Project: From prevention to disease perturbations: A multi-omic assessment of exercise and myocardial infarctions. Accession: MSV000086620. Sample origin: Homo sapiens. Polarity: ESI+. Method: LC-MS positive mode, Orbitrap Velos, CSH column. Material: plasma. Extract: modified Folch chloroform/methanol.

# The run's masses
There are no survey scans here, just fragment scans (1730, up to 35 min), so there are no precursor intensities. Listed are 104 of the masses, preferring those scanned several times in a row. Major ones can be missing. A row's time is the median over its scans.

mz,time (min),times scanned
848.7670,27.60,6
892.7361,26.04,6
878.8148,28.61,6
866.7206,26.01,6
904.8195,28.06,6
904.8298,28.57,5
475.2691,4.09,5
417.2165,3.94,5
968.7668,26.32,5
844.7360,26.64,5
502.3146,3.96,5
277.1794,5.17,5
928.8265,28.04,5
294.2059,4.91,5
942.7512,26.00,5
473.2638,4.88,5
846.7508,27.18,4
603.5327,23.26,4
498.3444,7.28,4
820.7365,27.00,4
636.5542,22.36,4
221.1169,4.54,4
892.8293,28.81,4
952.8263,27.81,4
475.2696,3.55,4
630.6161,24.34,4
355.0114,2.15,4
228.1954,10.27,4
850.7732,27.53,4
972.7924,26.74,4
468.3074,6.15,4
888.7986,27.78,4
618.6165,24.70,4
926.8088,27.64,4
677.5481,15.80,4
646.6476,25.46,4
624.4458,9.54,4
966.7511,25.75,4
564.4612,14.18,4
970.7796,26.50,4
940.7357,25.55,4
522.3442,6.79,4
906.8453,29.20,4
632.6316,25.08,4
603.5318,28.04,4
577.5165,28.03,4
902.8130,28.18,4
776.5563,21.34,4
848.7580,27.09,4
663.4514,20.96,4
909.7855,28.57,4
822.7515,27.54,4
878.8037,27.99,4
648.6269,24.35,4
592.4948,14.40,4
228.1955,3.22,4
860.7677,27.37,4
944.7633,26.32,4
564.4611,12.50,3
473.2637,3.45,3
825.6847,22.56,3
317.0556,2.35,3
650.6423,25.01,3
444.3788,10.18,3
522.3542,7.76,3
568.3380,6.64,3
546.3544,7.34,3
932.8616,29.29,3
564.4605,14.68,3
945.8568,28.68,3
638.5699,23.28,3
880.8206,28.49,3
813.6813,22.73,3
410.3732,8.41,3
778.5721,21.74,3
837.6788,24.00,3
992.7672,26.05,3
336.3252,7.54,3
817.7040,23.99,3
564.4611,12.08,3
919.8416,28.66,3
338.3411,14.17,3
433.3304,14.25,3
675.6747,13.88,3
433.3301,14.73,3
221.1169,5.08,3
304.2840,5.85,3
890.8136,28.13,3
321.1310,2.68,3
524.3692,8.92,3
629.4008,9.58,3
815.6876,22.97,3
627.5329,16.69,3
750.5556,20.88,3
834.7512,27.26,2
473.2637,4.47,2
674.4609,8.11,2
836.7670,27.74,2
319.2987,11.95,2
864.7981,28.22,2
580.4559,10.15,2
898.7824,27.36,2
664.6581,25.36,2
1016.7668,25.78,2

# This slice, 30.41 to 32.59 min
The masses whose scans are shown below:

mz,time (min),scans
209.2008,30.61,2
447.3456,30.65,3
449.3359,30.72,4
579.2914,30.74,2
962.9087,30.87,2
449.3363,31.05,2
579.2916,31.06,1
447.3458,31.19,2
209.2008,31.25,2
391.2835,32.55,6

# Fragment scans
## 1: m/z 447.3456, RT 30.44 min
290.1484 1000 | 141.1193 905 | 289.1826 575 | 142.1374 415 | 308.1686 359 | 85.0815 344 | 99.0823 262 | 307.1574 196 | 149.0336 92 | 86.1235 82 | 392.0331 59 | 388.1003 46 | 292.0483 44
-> Best ion formula, uncertain: C28H47O4+. A better scan would help confirm this. Some main peaks are unassigned, so the spectrum may be mixed.

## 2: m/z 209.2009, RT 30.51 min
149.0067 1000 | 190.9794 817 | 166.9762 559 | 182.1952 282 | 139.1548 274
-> Likely siloxane background ion. A better scan would help confirm this.

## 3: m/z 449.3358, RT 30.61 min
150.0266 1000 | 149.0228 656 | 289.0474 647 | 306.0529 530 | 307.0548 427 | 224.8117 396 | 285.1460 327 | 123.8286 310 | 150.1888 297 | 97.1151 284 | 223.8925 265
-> Best ion formula, uncertain: C26H45N2O4+. A better scan would help confirm this.

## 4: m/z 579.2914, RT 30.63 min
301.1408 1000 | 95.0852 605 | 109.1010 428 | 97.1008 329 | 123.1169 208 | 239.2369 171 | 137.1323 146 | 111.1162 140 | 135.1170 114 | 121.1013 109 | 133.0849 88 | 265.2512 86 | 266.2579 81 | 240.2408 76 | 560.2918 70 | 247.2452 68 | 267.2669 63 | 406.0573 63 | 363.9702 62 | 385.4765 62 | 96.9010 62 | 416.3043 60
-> Best ion formula, uncertain: C32H44NaO8+.
Annotated peaks: m/z 95.0852 C7H11+; m/z 97.1008 C7H13+; m/z 109.1010 C8H13+; m/z 111.1162 C8H15+; m/z 121.1013 C9H13+; m/z 123.1169 C9H15+; m/z 135.1170 C10H15+; m/z 137.1323 C10H17+; m/z 239.2369 C16H31O+; m/z 265.2512 C18H33O+; m/z 267.2669 C18H35O+; m/z 301.1408 C16H22NaO4+

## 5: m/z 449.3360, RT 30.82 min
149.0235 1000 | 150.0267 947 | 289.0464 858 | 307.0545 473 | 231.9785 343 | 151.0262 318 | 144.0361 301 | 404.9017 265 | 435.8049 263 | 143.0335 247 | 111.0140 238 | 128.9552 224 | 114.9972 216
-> Best ion formula, uncertain: C26H45N2O4+. A better scan would help confirm this.

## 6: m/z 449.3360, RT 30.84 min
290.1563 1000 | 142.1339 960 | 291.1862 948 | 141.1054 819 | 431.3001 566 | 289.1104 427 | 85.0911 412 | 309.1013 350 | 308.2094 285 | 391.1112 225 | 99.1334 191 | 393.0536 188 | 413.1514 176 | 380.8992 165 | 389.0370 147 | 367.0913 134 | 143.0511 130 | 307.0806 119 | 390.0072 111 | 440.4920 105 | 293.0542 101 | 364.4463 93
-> Best ion formula, uncertain: C26H45N2O4+. A better scan would help confirm this. Some main peaks are unassigned, so the spectrum may be mixed.

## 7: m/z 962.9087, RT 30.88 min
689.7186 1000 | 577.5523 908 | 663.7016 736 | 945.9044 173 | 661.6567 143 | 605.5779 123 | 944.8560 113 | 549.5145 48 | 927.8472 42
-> Best ion formula, uncertain: C61H120NO6+.
Annotated peaks: m/z 663.7016 C45H91O2+; m/z 689.7186 C47H93O2+

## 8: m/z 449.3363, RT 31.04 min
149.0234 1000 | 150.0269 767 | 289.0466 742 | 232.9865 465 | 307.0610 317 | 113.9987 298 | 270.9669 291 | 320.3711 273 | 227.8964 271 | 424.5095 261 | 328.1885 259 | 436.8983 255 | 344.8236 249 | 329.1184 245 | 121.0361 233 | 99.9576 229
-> Best ion formula, uncertain: C26H45N2O4+. A better scan would help confirm this.

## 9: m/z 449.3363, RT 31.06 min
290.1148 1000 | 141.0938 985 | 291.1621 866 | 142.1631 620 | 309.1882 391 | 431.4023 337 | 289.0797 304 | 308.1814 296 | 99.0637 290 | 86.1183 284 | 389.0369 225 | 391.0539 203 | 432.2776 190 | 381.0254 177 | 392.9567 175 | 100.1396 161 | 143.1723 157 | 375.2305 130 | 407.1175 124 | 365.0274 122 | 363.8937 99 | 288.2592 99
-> Best ion formula, uncertain: C26H45N2O4+. A better scan would help confirm this. Some main peaks are unassigned, so the spectrum may be mixed.

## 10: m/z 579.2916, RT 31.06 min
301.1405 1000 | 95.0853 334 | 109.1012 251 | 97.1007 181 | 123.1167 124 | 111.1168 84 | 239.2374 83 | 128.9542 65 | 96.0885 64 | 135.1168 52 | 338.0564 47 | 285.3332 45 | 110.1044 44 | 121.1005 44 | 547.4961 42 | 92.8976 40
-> Best ion formula, uncertain: C32H44NaO8+.
Annotated peaks: m/z 95.0853 C7H11+; m/z 97.1007 C7H13+; m/z 109.1012 C8H13+; m/z 111.1168 C8H15+; m/z 121.1005 C9H13+; m/z 123.1167 C9H15+; m/z 135.1168 C10H15+; m/z 239.2374 C16H31O+; m/z 301.1405 C16H22NaO4+

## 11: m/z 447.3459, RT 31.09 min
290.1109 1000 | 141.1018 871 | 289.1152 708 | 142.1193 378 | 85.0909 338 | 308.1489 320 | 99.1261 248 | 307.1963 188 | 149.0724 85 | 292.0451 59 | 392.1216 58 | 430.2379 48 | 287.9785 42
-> Best ion formula, uncertain: C28H47O4+. A better scan would help confirm this. Some main peaks are unassigned, so the spectrum may be mixed.

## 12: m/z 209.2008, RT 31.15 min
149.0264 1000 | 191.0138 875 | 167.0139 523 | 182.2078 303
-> Likely siloxane background ion. A better scan would help confirm this.

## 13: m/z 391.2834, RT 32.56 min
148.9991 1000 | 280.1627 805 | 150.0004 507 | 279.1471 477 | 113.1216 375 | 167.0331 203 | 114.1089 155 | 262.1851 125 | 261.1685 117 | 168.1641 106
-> Best ion formula, uncertain: C24H39O4+. Some main peaks are unassigned, so the spectrum may be mixed.

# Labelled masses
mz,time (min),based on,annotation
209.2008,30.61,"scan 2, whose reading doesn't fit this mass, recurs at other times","unknown (perhaps background, or a peak's tail)"
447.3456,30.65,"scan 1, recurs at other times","tentatively C28H47O4+ (the spectrum may be mixed) (perhaps background, or a peak's tail)"
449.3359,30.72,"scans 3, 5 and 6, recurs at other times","tentatively C26H45N2O4+ (perhaps background, or a peak's tail)"
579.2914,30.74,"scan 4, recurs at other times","tentatively C32H44NaO8+ (perhaps background, or a peak's tail)"
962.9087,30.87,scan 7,tentatively C61H120NO6+
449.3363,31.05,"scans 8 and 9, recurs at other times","tentatively C26H45N2O4+ (perhaps background, or a peak's tail)"
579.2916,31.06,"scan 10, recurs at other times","tentatively C32H44NaO8+ (perhaps background, or a peak's tail)"
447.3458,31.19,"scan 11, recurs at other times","tentatively C28H47O4+ (the spectrum may be mixed) (perhaps background, or a peak's tail)"
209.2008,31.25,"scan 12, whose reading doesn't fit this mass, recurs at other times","unknown (perhaps background, or a peak's tail)"
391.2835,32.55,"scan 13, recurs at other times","tentatively C24H39O4+ (the spectrum may be mixed) (perhaps background, or a peak's tail)"